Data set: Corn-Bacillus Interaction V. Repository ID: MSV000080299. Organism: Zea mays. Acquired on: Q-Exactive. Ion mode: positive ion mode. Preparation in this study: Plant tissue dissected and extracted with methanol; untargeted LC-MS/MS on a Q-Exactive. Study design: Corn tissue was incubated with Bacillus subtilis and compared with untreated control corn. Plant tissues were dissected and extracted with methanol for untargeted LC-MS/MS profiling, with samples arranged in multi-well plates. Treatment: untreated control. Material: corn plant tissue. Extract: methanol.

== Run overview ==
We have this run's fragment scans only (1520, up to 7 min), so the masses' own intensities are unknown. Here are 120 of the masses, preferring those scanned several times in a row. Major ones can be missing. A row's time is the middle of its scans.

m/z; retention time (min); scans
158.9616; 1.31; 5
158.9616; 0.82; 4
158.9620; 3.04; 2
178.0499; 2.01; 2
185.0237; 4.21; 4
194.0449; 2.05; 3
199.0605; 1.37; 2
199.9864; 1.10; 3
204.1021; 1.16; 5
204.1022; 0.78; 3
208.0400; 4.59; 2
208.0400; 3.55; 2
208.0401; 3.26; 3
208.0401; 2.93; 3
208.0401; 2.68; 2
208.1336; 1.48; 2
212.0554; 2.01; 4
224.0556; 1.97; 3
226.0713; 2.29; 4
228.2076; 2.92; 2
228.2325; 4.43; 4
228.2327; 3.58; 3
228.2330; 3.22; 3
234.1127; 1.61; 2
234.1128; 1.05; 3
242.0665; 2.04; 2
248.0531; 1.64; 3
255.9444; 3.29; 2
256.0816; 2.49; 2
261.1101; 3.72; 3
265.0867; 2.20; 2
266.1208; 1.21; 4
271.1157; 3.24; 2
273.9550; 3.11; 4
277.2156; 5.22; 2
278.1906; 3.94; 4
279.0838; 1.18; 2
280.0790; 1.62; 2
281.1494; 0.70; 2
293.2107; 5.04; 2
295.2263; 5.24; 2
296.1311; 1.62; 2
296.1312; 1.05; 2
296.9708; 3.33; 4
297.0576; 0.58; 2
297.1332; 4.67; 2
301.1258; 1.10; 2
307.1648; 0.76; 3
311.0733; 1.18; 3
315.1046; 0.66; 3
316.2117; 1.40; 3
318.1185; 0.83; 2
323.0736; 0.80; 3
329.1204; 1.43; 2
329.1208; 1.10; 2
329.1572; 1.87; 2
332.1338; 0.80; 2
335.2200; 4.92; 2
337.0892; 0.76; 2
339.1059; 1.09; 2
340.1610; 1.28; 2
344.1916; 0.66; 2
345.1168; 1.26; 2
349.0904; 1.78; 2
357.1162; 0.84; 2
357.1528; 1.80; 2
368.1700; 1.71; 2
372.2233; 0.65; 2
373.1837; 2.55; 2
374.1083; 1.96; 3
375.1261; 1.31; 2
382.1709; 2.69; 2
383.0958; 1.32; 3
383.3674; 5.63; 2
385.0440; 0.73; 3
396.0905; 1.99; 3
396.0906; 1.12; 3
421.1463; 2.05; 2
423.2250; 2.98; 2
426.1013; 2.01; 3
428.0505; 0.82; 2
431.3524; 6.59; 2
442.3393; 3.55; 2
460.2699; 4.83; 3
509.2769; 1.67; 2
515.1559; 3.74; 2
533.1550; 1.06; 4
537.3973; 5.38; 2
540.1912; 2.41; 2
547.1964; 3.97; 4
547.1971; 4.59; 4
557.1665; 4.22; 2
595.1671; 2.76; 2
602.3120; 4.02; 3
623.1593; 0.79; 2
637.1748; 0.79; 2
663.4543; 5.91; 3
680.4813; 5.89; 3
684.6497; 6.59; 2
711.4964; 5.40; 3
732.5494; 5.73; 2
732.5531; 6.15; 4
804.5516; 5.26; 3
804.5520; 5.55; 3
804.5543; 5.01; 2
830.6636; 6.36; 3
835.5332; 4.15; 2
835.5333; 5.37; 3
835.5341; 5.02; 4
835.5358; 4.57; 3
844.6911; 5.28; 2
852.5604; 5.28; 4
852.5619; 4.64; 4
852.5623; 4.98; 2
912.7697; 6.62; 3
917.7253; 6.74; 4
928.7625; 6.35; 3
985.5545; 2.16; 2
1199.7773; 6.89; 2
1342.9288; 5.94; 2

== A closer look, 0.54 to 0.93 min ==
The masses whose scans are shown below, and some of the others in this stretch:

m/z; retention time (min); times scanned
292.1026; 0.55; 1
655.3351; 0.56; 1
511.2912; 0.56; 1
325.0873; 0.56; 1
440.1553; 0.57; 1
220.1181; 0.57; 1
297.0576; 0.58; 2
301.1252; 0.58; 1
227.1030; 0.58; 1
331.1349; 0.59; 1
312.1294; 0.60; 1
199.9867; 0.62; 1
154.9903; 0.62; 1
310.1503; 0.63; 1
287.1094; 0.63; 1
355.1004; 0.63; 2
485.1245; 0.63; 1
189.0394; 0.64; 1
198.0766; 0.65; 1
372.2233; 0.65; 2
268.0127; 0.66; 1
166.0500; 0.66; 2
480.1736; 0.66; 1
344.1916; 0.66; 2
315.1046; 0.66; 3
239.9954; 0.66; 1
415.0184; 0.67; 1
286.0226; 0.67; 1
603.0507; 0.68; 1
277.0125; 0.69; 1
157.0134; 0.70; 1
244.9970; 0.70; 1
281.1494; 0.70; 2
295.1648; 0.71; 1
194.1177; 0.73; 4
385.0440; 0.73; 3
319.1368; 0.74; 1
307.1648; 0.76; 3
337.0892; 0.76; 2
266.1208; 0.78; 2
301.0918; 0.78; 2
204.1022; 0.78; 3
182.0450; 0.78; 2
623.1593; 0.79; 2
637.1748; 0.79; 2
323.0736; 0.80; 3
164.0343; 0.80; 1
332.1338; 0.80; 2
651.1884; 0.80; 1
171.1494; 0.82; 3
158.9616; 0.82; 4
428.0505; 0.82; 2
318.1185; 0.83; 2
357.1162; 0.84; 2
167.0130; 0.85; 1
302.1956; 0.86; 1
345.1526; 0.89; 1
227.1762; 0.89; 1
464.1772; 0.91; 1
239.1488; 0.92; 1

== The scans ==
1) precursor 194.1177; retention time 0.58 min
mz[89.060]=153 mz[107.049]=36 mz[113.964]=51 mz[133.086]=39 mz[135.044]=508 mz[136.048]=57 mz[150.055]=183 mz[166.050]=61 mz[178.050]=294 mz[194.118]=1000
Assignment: The ion is C11H16NO2+.
Peak formulas, by exact mass:
  107.049 C7H7O+
  135.044 C8H7O2+
  150.055 C8H8NO2+
  194.118 C11H16NO2+ (precursor)

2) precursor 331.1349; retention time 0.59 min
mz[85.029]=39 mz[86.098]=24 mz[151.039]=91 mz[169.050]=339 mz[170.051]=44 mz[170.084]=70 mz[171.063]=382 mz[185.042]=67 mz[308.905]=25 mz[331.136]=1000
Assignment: Best ion formula, uncertain: C13H24NaO8+.
Peak formulas, by exact mass:
  85.029 C4H5O2+
  151.039 C8H7O3+
  169.050 C8H9O4+
  171.063 C6H12NaO4+
  185.042 C6H10NaO5+
  331.136 C13H24NaO8+ (precursor)

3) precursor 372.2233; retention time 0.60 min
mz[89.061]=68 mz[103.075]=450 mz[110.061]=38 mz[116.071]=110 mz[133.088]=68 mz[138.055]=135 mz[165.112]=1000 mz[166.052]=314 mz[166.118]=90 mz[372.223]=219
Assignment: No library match. Formula: undetermined. Low-mass fragments fit 138.055 C7H8NO2+, 116.071 C5H10NO2+, 103.075 C5H11O2+.

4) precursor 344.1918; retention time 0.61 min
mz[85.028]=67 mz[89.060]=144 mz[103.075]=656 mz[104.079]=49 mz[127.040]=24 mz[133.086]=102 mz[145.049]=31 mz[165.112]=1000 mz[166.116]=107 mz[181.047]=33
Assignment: C13H30NO9+; most likely C13H26O9 as [M+NH4]+. No structure assigned. Likely class: Organooxygen compounds.
Peak formulas, by exact mass:
  85.028 C4H5O2+
  89.060 C4H9O2+
  103.075 C5H11O2+
  133.086 C6H13O3+
  165.112 C7H17O4+
Structure candidates for C13H26O9 [M+NH4]+, most likely first:
  COCCOCCOCCOC1OC(CO)C(O)C(O)C1O (in silico) (0.20)
  other (0.80)

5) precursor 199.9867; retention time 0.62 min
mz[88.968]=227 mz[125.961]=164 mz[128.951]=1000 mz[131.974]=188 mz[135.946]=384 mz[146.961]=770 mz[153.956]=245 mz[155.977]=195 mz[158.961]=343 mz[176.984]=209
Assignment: Likely inorganic or metal-containing ion.

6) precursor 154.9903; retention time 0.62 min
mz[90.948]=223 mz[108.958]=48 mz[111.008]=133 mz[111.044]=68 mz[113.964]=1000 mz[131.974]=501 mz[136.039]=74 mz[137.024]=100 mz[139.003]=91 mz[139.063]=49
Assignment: Likely inorganic or metal-containing ion.

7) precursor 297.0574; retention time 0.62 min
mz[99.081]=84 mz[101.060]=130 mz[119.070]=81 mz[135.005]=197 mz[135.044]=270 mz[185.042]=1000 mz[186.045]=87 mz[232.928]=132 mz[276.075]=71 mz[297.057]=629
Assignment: C11H14NaO8+; most likely C11H14O8 as [M+Na]+. No structure assigned.
Peak formulas, by exact mass:
  99.081 C6H11O+
  101.060 C5H9O2+
  119.070 C5H11O3+
  135.005 C5H4NaO3+
  135.044 C8H7O2+
  185.042 C6H10NaO5+
  297.057 C11H14NaO8+ (precursor)
Structure candidates for C11H14O8 [M+Na]+, most likely first:
  O=C(OC1OC(CO)C(O)C(O)C1O)c1ccco1 (in silico) (0.11)
  Erigeroside, O=c1ccocc1OC1OC(CO)C(O)C(O)C1O (0.05)
  other (0.84)

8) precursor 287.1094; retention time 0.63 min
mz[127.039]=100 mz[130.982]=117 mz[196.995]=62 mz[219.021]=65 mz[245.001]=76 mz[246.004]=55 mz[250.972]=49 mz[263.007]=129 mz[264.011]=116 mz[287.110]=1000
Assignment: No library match. Formula: undetermined.

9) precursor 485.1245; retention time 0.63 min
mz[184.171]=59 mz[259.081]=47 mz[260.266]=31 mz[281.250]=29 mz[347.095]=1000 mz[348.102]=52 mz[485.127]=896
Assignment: C19H26NaO13+; most likely C19H26O13 as [M+Na]+. No structure assigned. Another ion of the same compound would help confirm this.
Peak formulas, by exact mass:
  259.081 C11H15O7+
  347.095 C12H20NaO10+
  485.127 C19H26NaO13+ (precursor)

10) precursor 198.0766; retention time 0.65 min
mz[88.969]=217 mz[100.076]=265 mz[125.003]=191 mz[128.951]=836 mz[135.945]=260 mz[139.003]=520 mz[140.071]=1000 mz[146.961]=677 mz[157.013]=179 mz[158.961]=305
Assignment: Best ion formula, uncertain: C9H12NO4+. Another ion of the same compound would help confirm this. Some main peaks are unassigned, so the spectrum may be mixed.

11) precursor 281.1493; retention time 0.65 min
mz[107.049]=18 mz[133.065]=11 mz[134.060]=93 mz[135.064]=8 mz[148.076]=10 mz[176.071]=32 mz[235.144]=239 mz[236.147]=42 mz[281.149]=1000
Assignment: Best ion formula, uncertain: C14H21N2O4+. Likely class: Carboxylic acids and derivatives.
Peak formulas, by exact mass:
  107.049 C7H7O+
  133.065 C9H9O+
  134.060 C8H8NO+
  148.076 C9H10NO+
  176.071 C10H10NO2+
  235.144 C13H19N2O2+
  281.149 C14H21N2O4+ (precursor)
Structure candidates for C14H20N2O4 [M+H]+, most likely first:
  CCC(C)C(N=Cc1c(CO)cnc(C)c1O)C(=O)O (0.17)
  Val-Tyr, CC(C)C(N)C(=O)NC(Cc1ccc(O)cc1)C(=O)O (0.03)
  other (0.80)

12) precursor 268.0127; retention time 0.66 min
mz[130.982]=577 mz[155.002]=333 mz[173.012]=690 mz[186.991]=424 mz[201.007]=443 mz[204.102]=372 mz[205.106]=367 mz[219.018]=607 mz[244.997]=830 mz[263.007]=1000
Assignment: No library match. Formula: undetermined.

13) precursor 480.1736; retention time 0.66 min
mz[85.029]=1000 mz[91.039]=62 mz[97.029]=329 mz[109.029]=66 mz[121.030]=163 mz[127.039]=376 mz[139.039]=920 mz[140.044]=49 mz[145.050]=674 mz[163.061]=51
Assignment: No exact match. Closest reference: Orcinol gentiobioside, Cc1cc(O)cc(OC2OC(COC3OC(CO)C(O)C(O)C3O)C(O)C(O)C2O)c1 ([M+NH4]+ 466.1919), shifted by +13.9793 (+O -H2). So [M+NH4]+ of C19H26O13. Suggests CH2 oxidized to a carbonyl. Treat the relationship as a lead only.
Peak formulas, by exact mass:
  85.029 C4H5O2+
  97.029 C5H5O2+
  109.029 C6H5O2+
  127.039 C6H7O3+
  139.039 C7H7O3+
  145.050 C6H9O4+
  163.061 C6H11O5+

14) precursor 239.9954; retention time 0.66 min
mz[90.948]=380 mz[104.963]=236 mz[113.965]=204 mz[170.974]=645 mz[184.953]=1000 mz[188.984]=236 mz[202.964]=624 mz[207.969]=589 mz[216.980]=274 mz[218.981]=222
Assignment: Likely inorganic or metal-containing ion.

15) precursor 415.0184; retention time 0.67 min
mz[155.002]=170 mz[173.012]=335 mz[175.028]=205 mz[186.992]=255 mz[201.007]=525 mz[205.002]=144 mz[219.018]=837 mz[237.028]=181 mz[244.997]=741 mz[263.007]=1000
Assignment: Likely metal adduct ion.

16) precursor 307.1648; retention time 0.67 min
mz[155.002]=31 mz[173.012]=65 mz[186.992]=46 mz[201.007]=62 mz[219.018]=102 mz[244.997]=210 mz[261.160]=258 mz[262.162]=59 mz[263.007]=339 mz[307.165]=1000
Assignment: Likely calcium adduct ion: CaC10H27N4O4+.

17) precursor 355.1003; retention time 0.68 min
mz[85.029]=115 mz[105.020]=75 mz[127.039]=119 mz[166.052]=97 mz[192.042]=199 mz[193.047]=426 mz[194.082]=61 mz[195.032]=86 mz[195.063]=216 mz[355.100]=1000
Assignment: C14H20NaO9+; most likely C14H20O9 as [M+Na]+. No structure assigned. Likely class: Organooxygen compounds.
Peak formulas, by exact mass:
  85.029 C4H5O2+
  127.039 C6H7O3+
  192.042 C10H8O4+•
  193.047 C8H10NaO4+
  195.063 C8H12NaO4+
  355.100 C14H20NaO9+ (precursor)
Structure candidates for C14H20O9 [M+Na]+, most likely first:
  Leonuriside A, COc1cc(O)cc(OC)c1OC1OC(CO)C(O)C(O)C1O (0.08)
  Koaburaside, COc1cc(OC2OC(CO)C(O)C(O)C2O)cc(OC)c1O (0.05)
  other (0.87)

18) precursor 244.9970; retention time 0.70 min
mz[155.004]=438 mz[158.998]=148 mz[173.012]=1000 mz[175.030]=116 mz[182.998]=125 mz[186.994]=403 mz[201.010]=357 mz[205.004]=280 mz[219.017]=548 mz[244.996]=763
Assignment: Likely metal adduct ion.

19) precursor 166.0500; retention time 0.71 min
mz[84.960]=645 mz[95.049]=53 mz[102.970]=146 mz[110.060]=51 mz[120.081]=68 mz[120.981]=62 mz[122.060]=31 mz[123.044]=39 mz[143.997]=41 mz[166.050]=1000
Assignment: Likely calcium adduct ion: CaC2H12N3O3+.

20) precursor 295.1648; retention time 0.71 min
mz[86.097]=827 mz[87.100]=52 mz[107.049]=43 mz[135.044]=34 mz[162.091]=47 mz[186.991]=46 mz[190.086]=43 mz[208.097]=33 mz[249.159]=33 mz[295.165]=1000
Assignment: Tentatively H-Leu-Tyr-OH, CC(C)CC(N)C(=O)NC(Cc1ccc(O)cc1)C(=O)O or a related isomer (C15H22N2O4, [M+H]+). This scan alone may not settle the call.
Peak formulas, by exact mass:
  86.097 C5H12N+
  107.049 C7H7O+
  135.044 C8H7O2+
  162.091 C10H12NO+
  190.086 C11H12NO2+
  208.097 C11H14NO3+
  249.159 C14H21N2O2+
  295.165 C15H23N2O4+ (precursor)
Structure candidates for C15H22N2O4 [M+H]+, most likely first:
  H-Leu-Tyr-OH, CC(C)CC(N)C(=O)NC(Cc1ccc(O)cc1)C(=O)O (0.13)
  Ile-Tyr, CCC(C)C(N)C(=O)NC(Cc1ccc(O)cc1)C(=O)O (0.09)
  other (0.78)

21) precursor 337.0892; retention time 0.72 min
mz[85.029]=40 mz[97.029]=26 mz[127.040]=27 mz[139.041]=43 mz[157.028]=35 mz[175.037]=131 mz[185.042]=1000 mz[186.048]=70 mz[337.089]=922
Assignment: C14H18NaO8+; most likely C14H18O8 as [M+Na]+. No structure assigned.
Peak formulas, by exact mass:
  85.029 C4H5O2+
  175.037 C8H8NaO3+
  185.042 C6H10NaO5+
  337.089 C14H18NaO8+ (precursor)

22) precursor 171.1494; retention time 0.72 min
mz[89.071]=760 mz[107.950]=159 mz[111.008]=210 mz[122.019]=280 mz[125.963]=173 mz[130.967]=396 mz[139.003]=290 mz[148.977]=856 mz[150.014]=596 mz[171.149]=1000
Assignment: Best ion formula, uncertain: C9H19N2O+. This spectrum alone may not be enough to confirm it. Some main peaks are unassigned, so the spectrum may be mixed.

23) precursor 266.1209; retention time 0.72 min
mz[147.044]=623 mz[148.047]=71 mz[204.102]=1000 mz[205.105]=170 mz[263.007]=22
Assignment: C14H20NO2S+; most likely C14H20NO2S as [M]+. No structure assigned.
Peak formulas, by exact mass:
  147.044 C9H7O2+
  204.102 C12H14NO2+
Structure candidates for C14H20NO2S [M]+, most likely first:
  C[S+](C)CCCNC(=O)C=Cc1ccc(O)cc1 (in silico) (0.24)
  other (0.76)

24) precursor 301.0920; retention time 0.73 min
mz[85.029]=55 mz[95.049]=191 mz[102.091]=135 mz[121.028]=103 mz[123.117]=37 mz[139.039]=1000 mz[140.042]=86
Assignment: C13H17O8+; most likely C13H16O8 as [M+H]+. No structure assigned. Likely class: Organooxygen compounds.
Peak formulas, by exact mass:
  85.029 C4H5O2+
  95.049 C6H7O+
  121.028 C7H5O2+
  139.039 C7H7O3+
Structure candidates for C13H16O8 [M+H]+, most likely first:
  Benzoic acid + 1O, O-Hex, O=C(O)c1ccc(OC2OC(CO)C(O)C(O)C2O)cc1 (0.10)
  1-(4-Hydroxybenzoyl)glucose, O=C(OC1OC(CO)C(O)C(O)C1O)c1ccc(O)cc1 (0.09)
  other (0.81)

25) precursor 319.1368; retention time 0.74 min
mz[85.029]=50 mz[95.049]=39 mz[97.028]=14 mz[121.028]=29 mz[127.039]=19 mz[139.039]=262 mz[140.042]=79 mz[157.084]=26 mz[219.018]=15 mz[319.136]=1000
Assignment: C12H24NaO8+; most likely C12H24O8 as [M+Na]+. No structure assigned.
Peak formulas, by exact mass:
  85.029 C4H5O2+
  95.049 C6H7O+
  97.028 C5H5O2+
  121.028 C7H5O2+
  127.039 C6H7O3+
  139.039 C7H7O3+
  157.084 C6H14NaO3+
  319.136 C12H24NaO8+ (precursor)

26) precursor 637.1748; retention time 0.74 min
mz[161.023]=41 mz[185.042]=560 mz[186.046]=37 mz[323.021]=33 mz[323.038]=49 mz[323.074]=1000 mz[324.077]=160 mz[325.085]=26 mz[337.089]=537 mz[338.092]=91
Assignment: C27H34NaO16+; most likely C27H34O16 as [M+Na]+. No structure assigned.
Peak formulas, by exact mass:
  161.023 C9H5O3+
  185.042 C6H10NaO5+
  323.038 C12H12NaO9+
  323.074 C13H16NaO8+
  337.089 C14H18NaO8+

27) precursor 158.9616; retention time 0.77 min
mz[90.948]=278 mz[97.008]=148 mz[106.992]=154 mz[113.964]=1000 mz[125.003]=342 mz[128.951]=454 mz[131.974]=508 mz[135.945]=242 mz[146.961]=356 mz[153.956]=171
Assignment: Likely salt cluster ion.

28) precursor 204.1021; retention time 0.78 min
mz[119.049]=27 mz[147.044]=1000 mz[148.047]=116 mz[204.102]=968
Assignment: The ion is C12H14NO2+.
Peak formulas, by exact mass:
  147.044 C9H7O2+
  204.102 C12H14NO2+ (precursor)

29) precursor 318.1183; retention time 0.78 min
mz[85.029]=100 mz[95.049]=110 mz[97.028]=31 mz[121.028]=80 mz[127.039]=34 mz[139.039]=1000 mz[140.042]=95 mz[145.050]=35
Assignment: Comes out with scan 24, and together they fit one molecule, C13H16O8, as [M+H]+ there and [M+NH4]+ here. Tentatively Benzoic acid + 1O, O-Hex, O=C(O)c1ccc(OC2OC(CO)C(O)C(O)C2O)cc1 or a related isomer (C13H16O8, [M+NH4]+). Likely class: Organooxygen compounds.
Peak formulas, by exact mass:
  85.029 C4H5O2+
  95.049 C6H7O+
  121.028 C7H5O2+
  139.039 C7H7O3+
Structure candidates for C13H16O8 [M+NH4]+, most likely first:
  Benzoic acid + 1O, O-Hex, O=C(O)c1ccc(OC2OC(CO)C(O)C(O)C2O)cc1 (0.14)
  glucosyl salicylate, O=C(OC1OC(CO)C(O)C(O)C1O)c1ccccc1O (0.04)
  1-(4-Hydroxybenzoyl)glucose, O=C(OC1OC(CO)C(O)C(O)C1O)c1ccc(O)cc1 (0.04)
  other (0.78)

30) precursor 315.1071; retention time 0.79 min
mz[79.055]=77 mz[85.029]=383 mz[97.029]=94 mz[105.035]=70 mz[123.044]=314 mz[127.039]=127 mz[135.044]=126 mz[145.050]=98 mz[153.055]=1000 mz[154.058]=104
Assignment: Level 3: related to the [M+H]+ ion of Phloracetophenone 4'-O-glucoside, CC(=O)c1c(O)cc(OC2OC(CO)C(O)C(O)C2O)cc1O, with -O (-15.9949 Da). So [M+H]+ of C14H18O8. The link is tentative.
Peak formulas, by exact mass:
  79.055 C6H7+
  85.029 C4H5O2+
  123.044 C7H7O2+
  127.039 C6H7O3+
  135.044 C8H7O2+
  153.055 C8H9O3+

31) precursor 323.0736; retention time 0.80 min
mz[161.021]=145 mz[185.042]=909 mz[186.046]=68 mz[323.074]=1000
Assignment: Elutes with scan 29, and the two masses fit one molecule, C13H16O8, as [M+NH4]+ there and [M+Na]+ here. That would make the ion C13H16NaO8+.
Peak formulas, by exact mass:
  161.021 C7H6NaO3+
  185.042 C6H10NaO5+
  323.074 C13H16NaO8+ (precursor)
Structure candidates for C13H16O8 [M+Na]+, most likely first:
  1-(4-Hydroxybenzoyl)glucose, O=C(OC1OC(CO)C(O)C(O)C1O)c1ccc(O)cc1 (0.04)
  Benzoic acid + 1O, O-Hex, O=C(O)c1ccccc1OC1OC(CO)C(O)C(O)C1O (0.04)
  glucosyl salicylate, O=C(OC1OC(CO)C(O)C(O)C1O)c1ccccc1O (0.03)
  other (0.89)

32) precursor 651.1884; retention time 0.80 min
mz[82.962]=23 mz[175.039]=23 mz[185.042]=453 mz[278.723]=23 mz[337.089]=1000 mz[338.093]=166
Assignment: Elutes with scan 21, and together they fit one molecule, C14H18O8, as [M+Na]+ there and [2M+Na]+ here. The ion is then C28H36NaO16+.
Peak formulas, by exact mass:
  185.042 C6H10NaO5+
  337.089 C14H18NaO8+

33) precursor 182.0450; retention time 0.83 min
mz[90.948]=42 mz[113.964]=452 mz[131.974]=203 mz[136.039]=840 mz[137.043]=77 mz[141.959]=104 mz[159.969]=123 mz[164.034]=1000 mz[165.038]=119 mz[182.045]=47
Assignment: [M+H]+ of C8H7NO4; probably DIBOA, O=C1C(O)Oc2ccccc2N1O or a near isomer.
Peak formulas, by exact mass:
  136.039 C7H6NO2+
  164.034 C8H6NO3+
  182.045 C8H8NO4+ (precursor)
Structure candidates for C8H7NO4 [M+H]+, most likely first:
  DIBOA, O=C1C(O)Oc2ccccc2N1O (0.47)
  O=C1Nc2ccc(O)cc2OC1O (0.04)
  other (0.49)

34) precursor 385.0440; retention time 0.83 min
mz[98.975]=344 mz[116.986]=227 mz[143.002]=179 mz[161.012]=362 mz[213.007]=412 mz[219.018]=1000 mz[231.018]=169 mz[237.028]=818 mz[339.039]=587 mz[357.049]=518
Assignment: Likely metal adduct ion.

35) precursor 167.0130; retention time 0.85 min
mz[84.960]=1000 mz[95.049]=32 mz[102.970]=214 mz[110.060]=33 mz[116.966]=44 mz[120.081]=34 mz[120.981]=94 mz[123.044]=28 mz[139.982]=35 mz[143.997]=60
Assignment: Likely inorganic or metal-containing ion.

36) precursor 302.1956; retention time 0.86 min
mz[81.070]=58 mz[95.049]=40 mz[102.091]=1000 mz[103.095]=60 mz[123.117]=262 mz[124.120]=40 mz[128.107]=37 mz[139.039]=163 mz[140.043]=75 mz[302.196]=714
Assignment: [M+H]+ of C15H27NO5; best candidate, uncertain: CC1(C)CC(OC(=O)CCC(=O)O)CC(C)(C)N1CCO.
Peak formulas, by exact mass:
  81.070 C6H9+
  102.091 C5H12NO+
  123.117 C9H15+
  139.039 C7H7O3+
  302.196 C15H28NO5+ (precursor)
Structure candidates for C15H27NO5 [M+H]+, most likely first:
  CC1(C)CC(OC(=O)CCC(=O)O)CC(C)(C)N1CCO (0.65)
  CC1(C)CC(O)CC(C)(C)N1CCOC(=O)CCC(=O)O (0.05)
  CCON1C(C)(C)CC(OC(=O)CCC(=O)O)CC1(C)C (0.04)
  CC(O)N1C(C)(C)CC(OC(=O)CCC(=O)O)CC1(C)C (0.03)
  other (0.23)

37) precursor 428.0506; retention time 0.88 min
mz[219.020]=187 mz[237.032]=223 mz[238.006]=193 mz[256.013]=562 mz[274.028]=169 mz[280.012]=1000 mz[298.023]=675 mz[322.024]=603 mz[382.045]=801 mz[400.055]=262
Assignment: Likely metal adduct ion.

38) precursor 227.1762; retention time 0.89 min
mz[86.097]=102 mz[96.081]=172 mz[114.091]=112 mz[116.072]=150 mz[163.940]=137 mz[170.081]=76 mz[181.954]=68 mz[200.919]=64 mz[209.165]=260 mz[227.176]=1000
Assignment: Best ion formula, uncertain: C12H23N2O2+.

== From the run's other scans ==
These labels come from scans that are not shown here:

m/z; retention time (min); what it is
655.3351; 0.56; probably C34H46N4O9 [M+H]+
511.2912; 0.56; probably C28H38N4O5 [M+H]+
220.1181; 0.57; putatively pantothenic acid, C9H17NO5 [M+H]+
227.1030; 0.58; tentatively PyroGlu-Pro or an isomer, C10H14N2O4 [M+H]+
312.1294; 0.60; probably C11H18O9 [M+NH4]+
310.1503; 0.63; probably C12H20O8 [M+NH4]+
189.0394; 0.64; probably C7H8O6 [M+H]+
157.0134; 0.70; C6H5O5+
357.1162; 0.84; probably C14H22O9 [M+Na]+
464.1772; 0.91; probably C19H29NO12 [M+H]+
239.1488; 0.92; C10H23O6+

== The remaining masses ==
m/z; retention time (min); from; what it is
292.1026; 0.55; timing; probably [M+NH4]+ of the molecule that gives 297.0576 (C11H14O8)
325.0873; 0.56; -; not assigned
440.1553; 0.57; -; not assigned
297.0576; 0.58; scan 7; probably C11H14O8 [M+Na]+
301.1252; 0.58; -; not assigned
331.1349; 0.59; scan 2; tentatively C13H24NaO8+
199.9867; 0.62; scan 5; probably an inorganic or metal-containing ion
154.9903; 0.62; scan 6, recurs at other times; probably an inorganic or metal-containing ion (perhaps background, or a peak's tail)
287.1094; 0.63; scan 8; not assigned
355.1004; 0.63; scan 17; probably C14H20O9 [M+Na]+
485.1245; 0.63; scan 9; probably C19H26O13 [M+Na]+
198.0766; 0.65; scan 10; tentatively C9H12NO4+ (the spectrum may be mixed)
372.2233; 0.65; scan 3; not assigned
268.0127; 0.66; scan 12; not assigned
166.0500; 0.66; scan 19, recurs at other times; probably a calcium adduct ion (perhaps background, or a peak's tail)
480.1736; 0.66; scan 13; probably C19H26O13 [M+NH4]+
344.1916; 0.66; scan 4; probably C13H26O9 [M+NH4]+
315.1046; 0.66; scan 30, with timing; probably C14H18O8 [M+H]+, though it may just be [M+Na]+ of the molecule that gives 310.1503 (C12H20O8)
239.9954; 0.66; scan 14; probably an inorganic or metal-containing ion
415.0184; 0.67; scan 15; probably a metal adduct ion
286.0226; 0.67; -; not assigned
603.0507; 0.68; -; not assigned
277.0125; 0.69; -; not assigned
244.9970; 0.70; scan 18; probably a metal adduct ion
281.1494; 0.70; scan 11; tentatively C14H21N2O4+
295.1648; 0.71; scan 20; tentatively H-Leu-Tyr-OH or an isomer, C15H22N2O4 [M+H]+
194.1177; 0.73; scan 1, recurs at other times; C11H16NO2+ (perhaps background, or a peak's tail)
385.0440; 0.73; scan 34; probably a metal adduct ion
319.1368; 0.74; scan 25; probably C12H24O8 [M+Na]+
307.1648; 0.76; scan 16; probably a calcium adduct ion
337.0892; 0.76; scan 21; probably C14H18O8 [M+Na]+
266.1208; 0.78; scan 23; probably C14H20NO2S [M]+
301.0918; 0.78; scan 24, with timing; probably [M+H]+ of the molecule that gives 318.1185 (tentatively Benzoic acid + 1O, O-Hex or an isomer)
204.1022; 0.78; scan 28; C12H14NO2+
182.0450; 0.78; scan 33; likely DIBOA or an isomer, C8H7NO4 [M+H]+
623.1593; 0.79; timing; probably [2M+Na]+ of the molecule that gives 318.1185 (tentatively Benzoic acid + 1O, O-Hex or an isomer)
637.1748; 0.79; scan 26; probably C27H34O16 [M+Na]+
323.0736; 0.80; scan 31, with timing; probably [M+Na]+ of the molecule that gives 318.1185 (tentatively Benzoic acid + 1O, O-Hex or an isomer)
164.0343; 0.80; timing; probably [M+H-H2O]+ of the molecule that gives 182.0450 (likely DIBOA or an isomer)
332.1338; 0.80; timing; probably [M+NH4]+ of the molecule that gives 337.0892 (C14H18O8)
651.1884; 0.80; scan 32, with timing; probably [2M+Na]+ of the molecule that gives 337.0892 (C14H18O8)
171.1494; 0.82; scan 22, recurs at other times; tentatively C9H19N2O+ (the spectrum may be mixed) (perhaps background, or a peak's tail)
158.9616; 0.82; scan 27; probably a salt cluster ion
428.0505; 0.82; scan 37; probably a metal adduct ion
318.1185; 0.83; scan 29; tentatively Benzoic acid + 1O, O-Hex or an isomer, C13H16O8 [M+NH4]+
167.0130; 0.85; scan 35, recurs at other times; probably an inorganic or metal-containing ion (perhaps background, or a peak's tail)
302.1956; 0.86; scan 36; tentatively CC1(C)CC(OC(=O)CCC(=O)O)CC(C)(C)N1CCO, C15H27NO5 [M+H]+, usually a lab contaminant
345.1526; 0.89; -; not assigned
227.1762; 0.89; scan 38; tentatively C12H23N2O2+

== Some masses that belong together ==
- At 0.58 min, 2 masses probably come from one molecule, C11H14O8: 297.0576 [M+Na]+ and 292.1026 [M+NH4]+.
- At 0.76 min, 3 masses probably come from one molecule, C14H18O8: 337.0892 [M+Na]+, 332.1338 [M+NH4]+ and 651.1884 [2M+Na]+.
- At 0.78 min, 2 masses probably come from one molecule, likely DIBOA or an isomer (C8H7NO4): 182.0450 [M+H]+ and 164.0343 [M+H-H2O]+.
- At 0.83 min, 4 masses probably come from one molecule, tentatively Benzoic acid + 1O, O-Hex or an isomer (C13H16O8): 318.1185 [M+NH4]+, 301.0918 [M+H]+, 323.0736 [M+Na]+ and 623.1593 [2M+Na]+.